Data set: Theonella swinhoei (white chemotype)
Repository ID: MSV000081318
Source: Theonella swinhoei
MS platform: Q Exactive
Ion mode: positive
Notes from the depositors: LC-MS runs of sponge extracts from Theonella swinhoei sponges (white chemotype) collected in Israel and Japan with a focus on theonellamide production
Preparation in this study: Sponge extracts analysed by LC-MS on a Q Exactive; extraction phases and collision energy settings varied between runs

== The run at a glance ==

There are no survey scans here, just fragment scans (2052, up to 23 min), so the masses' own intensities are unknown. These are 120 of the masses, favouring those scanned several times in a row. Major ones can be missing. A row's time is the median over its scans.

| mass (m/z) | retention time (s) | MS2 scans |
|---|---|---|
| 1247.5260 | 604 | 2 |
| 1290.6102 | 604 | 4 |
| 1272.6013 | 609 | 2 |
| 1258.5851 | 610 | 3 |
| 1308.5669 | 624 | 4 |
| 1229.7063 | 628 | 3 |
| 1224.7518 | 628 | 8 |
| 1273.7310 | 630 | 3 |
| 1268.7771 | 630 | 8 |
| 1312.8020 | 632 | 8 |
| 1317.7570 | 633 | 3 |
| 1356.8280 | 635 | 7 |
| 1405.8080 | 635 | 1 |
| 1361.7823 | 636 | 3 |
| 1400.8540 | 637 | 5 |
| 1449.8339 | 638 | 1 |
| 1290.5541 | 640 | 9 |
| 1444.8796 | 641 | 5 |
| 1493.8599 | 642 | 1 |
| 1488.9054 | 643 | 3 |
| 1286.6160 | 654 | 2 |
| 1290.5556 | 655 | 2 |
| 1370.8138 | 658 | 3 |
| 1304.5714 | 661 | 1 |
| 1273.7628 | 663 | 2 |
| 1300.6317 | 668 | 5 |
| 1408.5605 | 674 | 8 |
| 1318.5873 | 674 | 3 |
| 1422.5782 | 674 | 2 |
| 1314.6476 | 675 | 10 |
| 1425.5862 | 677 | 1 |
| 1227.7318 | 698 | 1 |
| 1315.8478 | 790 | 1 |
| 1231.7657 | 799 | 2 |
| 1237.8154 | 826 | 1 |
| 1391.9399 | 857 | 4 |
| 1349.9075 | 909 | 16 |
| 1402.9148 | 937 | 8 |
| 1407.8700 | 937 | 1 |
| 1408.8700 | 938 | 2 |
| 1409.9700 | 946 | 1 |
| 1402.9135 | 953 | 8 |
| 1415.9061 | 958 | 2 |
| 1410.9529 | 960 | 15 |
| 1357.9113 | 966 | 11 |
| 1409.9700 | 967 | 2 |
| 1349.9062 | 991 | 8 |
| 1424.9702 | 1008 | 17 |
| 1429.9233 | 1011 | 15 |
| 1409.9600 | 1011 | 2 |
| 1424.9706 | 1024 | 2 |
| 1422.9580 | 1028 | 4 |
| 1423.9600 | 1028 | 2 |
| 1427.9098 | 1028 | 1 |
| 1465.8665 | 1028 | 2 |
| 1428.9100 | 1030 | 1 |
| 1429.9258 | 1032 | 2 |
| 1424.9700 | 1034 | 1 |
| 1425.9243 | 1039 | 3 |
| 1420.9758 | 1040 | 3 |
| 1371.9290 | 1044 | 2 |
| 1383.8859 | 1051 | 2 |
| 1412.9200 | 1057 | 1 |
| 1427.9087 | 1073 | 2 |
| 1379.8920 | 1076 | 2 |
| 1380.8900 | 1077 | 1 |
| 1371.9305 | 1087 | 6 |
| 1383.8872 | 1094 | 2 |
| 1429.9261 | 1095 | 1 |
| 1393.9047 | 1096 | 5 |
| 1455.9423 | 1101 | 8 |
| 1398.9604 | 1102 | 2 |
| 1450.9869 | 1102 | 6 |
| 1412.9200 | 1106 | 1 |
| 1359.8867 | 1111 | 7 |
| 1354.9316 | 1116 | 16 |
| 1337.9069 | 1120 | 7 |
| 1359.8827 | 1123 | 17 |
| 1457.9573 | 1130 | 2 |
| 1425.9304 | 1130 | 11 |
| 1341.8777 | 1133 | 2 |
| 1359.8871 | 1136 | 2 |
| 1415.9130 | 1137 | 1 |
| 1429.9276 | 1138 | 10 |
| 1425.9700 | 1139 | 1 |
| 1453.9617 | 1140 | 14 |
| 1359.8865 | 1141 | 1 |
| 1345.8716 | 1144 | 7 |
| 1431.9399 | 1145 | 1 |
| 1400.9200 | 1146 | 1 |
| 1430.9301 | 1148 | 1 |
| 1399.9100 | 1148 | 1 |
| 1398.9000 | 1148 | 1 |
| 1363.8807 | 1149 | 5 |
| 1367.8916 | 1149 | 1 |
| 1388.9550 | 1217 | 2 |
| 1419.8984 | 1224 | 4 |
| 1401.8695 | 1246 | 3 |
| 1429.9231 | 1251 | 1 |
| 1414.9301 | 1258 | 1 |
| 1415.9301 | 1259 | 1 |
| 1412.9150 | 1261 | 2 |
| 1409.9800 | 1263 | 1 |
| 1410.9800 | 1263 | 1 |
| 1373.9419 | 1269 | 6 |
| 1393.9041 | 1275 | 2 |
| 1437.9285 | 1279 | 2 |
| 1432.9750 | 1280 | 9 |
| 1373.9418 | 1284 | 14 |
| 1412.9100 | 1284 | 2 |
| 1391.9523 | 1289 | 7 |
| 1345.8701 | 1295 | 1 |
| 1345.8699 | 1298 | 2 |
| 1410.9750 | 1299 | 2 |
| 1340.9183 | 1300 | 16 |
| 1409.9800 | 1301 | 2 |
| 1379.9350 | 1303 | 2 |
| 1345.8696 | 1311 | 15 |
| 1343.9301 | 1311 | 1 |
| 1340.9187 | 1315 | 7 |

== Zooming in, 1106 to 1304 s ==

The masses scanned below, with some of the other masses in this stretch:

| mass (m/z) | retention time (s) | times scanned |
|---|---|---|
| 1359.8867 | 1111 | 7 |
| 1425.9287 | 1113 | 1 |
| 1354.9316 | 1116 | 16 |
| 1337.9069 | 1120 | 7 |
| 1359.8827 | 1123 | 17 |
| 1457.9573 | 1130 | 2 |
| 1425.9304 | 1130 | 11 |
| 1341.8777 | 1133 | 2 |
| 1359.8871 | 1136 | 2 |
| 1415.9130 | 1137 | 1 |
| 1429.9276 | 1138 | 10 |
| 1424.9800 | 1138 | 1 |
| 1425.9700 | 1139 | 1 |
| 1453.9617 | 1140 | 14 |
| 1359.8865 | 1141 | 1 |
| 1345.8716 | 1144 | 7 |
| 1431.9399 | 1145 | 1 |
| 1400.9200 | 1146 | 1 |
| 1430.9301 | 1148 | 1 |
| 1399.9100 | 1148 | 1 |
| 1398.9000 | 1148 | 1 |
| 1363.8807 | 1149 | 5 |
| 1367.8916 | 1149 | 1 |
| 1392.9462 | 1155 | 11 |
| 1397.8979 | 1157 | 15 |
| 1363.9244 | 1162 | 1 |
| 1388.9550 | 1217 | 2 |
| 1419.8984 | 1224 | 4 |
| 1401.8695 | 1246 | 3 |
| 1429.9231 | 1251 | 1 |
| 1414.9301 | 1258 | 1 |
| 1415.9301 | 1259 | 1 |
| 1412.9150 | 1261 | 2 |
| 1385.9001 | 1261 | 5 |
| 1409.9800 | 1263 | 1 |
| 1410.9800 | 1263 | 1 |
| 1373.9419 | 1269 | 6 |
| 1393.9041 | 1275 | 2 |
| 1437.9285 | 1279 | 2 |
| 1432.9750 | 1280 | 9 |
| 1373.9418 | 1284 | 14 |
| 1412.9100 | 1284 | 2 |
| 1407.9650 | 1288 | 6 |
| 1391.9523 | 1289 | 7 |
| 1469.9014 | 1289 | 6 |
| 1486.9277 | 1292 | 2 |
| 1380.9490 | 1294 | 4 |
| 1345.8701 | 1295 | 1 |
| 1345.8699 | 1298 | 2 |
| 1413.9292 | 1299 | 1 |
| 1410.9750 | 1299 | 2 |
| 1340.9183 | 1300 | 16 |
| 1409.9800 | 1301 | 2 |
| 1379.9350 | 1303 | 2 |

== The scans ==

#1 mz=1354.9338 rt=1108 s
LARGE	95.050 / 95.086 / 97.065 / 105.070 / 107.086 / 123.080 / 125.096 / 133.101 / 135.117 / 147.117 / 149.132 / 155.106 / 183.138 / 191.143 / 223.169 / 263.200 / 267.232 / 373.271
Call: Ion formula probably C74H132NO20+. Confidence 0.85.
Annotated peaks:
107.086: C8H11+
105.070: C8H9+
97.065: C6H9O+
95.086: C7H11+
95.050: C6H7O+

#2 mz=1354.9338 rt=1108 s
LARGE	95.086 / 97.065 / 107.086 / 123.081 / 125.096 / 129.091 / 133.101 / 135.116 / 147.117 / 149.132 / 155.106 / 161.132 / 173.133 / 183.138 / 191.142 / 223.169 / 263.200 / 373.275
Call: Ion formula probably C74H132NO20+. Confidence 0.85.
Annotated peaks:
373.275: C24H37O3+
107.086: C8H11+
97.065: C6H9O+
95.086: C7H11+

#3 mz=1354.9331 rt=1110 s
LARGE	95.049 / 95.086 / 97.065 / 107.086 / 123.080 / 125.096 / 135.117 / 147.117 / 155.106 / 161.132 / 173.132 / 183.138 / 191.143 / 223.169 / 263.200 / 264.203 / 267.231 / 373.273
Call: Ion formula probably C74H132NO20+. Confidence 0.85.
Annotated peaks:
107.086: C8H11+
97.065: C6H9O+
95.086: C7H11+
95.049: C6H7O+

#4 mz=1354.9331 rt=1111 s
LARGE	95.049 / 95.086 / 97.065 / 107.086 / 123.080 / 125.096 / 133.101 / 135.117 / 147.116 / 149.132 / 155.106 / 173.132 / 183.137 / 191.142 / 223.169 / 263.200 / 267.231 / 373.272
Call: Ion formula probably C74H132NO20+. This scan alone may not settle the call.

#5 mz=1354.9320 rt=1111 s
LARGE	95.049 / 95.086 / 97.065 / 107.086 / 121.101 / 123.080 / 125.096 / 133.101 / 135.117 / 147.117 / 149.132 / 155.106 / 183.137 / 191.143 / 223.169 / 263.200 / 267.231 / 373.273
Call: Ion formula probably C74H132NO20+. Confidence 0.85.
Annotated peaks:
107.086: C8H11+
97.065: C6H9O+
95.086: C7H11+
95.049: C6H7O+

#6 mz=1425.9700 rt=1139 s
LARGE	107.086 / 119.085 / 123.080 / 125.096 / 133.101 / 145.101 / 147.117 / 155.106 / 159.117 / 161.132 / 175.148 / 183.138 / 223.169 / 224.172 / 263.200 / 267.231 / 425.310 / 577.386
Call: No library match. No formula scored well. Low-mass fragments fit 119.085 C9H11+, 107.086 C8H11+.

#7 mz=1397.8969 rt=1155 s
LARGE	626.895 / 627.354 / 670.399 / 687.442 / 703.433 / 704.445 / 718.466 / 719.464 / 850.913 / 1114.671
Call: Ion formula probably C77H130NaO20+. This scan alone may not settle the call. Much of the strong signal is not assigned to this ion.

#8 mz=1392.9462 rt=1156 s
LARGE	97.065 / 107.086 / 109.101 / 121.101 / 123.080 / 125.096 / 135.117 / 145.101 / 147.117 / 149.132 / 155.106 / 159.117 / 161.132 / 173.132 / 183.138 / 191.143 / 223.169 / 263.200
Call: Ion formula probably C77H134NO20+. Another ion of the same compound would help confirm this. Confidence 0.81.
Annotated peaks:
109.101: C8H13+
107.086: C8H11+
97.065: C6H9O+

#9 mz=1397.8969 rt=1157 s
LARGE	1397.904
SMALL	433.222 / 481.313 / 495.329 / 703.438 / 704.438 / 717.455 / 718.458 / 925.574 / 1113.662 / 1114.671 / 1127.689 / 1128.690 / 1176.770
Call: Ion formula probably C77H130NaO20+. This scan alone may not settle the call.

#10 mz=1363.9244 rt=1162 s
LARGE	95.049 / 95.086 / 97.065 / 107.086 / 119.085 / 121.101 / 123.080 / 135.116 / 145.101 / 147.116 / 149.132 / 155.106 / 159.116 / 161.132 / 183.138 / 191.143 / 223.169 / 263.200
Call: Ion formula probably C76H131O20+. Another ion of the same compound would help confirm this. Confidence 0.74.
Annotated peaks:
119.085: C9H11+
107.086: C8H11+
97.065: C6H9O+
95.086: C7H11+
95.049: C6H7O+

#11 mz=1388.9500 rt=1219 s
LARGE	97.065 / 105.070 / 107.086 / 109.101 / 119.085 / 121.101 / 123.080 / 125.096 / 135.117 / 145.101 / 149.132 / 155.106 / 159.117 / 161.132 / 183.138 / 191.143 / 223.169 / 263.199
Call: Ion formula probably C78H134NO19+. Another ion of the same compound would help confirm this. Confidence 0.80.
Annotated peaks:
119.085: C9H11+
109.101: C8H13+
107.086: C8H11+
105.070: C8H9+
97.065: C6H9O+

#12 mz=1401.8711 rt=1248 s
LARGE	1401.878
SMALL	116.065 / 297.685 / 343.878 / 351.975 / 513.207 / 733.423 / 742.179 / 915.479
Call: Ion formula probably C76H130KO20+. Another ion of the same compound would help confirm this.

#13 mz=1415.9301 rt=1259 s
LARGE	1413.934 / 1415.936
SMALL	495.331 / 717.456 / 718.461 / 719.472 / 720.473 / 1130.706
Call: Ion formula probably C78H134NaO20+. What was isolated is the M+2 isotope of that ion. Confidence 0.64.

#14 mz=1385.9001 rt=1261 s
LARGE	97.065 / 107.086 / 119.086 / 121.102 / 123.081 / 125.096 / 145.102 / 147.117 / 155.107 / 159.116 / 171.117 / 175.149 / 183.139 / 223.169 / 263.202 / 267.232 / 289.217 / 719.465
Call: Ion C76H130NaO20+, likely [M+Na]+ of C76H130O20; structure open. Another ion of the same compound would help confirm this. Confidence 0.72.
Annotated peaks:
289.217: C19H29O2+
171.117: C13H15+
119.086: C9H11+
107.086: C8H11+
97.065: C6H9O+

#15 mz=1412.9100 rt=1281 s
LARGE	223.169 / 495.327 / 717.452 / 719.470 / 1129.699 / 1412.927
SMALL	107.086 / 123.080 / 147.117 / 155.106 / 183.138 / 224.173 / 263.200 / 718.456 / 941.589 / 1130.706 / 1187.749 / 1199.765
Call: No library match. No formula scored well. Low-mass fragments fit 107.086 C8H11+.

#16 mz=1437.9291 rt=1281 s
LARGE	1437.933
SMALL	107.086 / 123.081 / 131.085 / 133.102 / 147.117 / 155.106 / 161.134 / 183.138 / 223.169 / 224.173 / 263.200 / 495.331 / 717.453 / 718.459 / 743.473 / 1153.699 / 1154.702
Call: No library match. No formula scored well. Low-mass fragments fit 131.085 C10H11+, 107.086 C8H11+.

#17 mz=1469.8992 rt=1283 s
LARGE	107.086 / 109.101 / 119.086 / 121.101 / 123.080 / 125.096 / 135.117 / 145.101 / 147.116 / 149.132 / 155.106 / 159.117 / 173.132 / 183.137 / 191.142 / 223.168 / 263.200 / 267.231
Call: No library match. No formula scored well. Low-mass fragments fit 119.086 C9H11+, 109.101 C8H13+, 107.086 C8H11+.

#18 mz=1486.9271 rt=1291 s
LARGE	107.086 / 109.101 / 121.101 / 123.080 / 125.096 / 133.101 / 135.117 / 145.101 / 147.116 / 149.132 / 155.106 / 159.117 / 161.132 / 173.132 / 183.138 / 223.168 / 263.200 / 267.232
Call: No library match. No formula scored well. Low-mass fragments fit 109.101 C8H13+, 107.086 C8H11+.

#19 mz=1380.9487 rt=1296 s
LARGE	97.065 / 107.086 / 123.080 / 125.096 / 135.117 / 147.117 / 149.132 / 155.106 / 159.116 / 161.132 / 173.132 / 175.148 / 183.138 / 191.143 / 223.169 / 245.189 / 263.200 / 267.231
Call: Ion C76H134NO20+, likely [M+NH4]+ of C76H130O20; structure open. This scan alone may not settle the call. Confidence 0.73.
Annotated peaks:
107.086: C8H11+
97.065: C6H9O+

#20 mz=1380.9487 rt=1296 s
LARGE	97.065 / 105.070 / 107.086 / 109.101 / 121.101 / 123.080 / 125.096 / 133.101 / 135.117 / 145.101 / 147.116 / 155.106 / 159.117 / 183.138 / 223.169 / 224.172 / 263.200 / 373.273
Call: Ion formula probably C76H134NO20+. Confidence 0.78.
Annotated peaks:
109.101: C8H13+
107.086: C8H11+
105.070: C8H9+
97.065: C6H9O+

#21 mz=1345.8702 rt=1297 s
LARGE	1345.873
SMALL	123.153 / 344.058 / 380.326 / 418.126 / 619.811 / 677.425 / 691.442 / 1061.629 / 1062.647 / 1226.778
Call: The ion is C73H126NaO20+. This scan alone may not settle the call.

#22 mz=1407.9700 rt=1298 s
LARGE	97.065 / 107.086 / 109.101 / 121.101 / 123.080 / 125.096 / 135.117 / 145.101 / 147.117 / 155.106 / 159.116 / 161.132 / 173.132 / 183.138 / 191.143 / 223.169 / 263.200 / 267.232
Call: Ion formula probably C78H136NO20+. What was isolated is the M+1 isotope of that ion. Confidence 0.81.

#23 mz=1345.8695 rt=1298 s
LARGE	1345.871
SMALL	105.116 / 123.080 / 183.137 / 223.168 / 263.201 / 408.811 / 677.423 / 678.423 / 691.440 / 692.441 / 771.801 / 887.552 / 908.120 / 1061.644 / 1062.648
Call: Ion C73H126NaO20+, likely [M+Na]+ of C73H126O20; structure open.

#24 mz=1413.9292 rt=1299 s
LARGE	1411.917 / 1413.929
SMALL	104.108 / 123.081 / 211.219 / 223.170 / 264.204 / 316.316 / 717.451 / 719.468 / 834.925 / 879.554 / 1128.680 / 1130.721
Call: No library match. No formula scored well. Low-mass fragments fit 104.108 C5H14NO+.

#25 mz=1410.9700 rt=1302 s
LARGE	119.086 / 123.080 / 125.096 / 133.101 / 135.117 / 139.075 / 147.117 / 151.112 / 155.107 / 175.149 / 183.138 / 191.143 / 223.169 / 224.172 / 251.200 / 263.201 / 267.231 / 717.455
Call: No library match. No formula scored well. Low-mass fragments fit 119.086 C9H11+.

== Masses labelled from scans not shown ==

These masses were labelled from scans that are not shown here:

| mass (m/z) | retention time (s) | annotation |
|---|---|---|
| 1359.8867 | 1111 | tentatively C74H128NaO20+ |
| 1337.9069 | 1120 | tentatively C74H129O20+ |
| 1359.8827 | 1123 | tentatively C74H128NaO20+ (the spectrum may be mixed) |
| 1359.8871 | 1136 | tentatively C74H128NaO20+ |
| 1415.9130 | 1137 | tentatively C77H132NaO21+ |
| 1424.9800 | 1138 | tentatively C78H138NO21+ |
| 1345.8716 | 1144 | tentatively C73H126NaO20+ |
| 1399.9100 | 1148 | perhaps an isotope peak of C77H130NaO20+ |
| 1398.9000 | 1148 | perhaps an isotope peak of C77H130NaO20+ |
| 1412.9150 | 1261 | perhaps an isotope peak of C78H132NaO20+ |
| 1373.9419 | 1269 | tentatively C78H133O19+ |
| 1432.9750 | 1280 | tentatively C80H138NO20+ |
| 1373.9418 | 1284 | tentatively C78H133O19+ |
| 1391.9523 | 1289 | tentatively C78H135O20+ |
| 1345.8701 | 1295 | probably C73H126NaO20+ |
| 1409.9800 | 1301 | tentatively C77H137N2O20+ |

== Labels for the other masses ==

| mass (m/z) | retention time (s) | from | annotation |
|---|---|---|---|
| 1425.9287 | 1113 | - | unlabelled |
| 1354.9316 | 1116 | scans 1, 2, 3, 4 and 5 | tentatively C74H132NO20+ |
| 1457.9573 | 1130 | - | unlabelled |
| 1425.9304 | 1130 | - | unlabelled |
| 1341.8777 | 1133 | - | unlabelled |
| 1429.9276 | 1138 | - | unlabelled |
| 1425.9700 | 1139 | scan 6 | unlabelled |
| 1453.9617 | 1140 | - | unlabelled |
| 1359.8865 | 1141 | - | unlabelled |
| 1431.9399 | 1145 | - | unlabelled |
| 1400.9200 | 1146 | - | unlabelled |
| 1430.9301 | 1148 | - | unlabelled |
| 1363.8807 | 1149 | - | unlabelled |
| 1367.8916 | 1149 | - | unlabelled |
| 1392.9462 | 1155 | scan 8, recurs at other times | tentatively C77H134NO20+ (perhaps background, or a peak's tail) |
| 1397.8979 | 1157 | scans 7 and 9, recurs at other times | tentatively C77H130NaO20+ (the spectrum may be mixed) (perhaps background, or a peak's tail) |
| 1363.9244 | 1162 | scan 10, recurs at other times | tentatively C76H131O20+ (perhaps background, or a peak's tail) |
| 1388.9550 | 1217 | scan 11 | tentatively C78H134NO19+ |
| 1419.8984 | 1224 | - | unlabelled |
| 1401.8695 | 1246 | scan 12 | tentatively C76H130KO20+ |
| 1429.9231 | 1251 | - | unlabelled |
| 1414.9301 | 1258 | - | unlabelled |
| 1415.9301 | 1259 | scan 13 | perhaps an isotope peak of C78H134NaO20+ |
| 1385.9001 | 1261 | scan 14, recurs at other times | probably C76H130O20 [M+Na]+ (perhaps background, or a peak's tail) |
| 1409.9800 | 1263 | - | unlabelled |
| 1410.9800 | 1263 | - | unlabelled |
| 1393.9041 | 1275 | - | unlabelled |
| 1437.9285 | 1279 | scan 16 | unlabelled |
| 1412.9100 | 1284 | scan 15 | unlabelled |
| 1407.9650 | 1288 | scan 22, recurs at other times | perhaps an isotope peak of C78H136NO20+ (perhaps background, or a peak's tail) |
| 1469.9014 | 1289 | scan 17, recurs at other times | unlabelled (perhaps background, or a peak's tail) |
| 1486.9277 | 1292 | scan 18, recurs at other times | unlabelled (perhaps background, or a peak's tail) |
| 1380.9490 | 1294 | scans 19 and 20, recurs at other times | probably C76H130O20 [M+NH4]+ (perhaps background, or a peak's tail) |
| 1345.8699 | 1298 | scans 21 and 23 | probably C73H126O20 [M+Na]+ |
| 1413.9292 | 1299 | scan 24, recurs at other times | unlabelled (perhaps background, or a peak's tail) |
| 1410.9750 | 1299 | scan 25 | unlabelled |
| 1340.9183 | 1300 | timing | probably [M+NH4]+ of the molecule that gives 1345.8699 (C73H126O20) |
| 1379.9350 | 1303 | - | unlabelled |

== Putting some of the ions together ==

- At 1298 s, 2 masses probably come from one molecule, C73H126O20: 1345.8699 [M+Na]+ and 1340.9183 [M+NH4]+.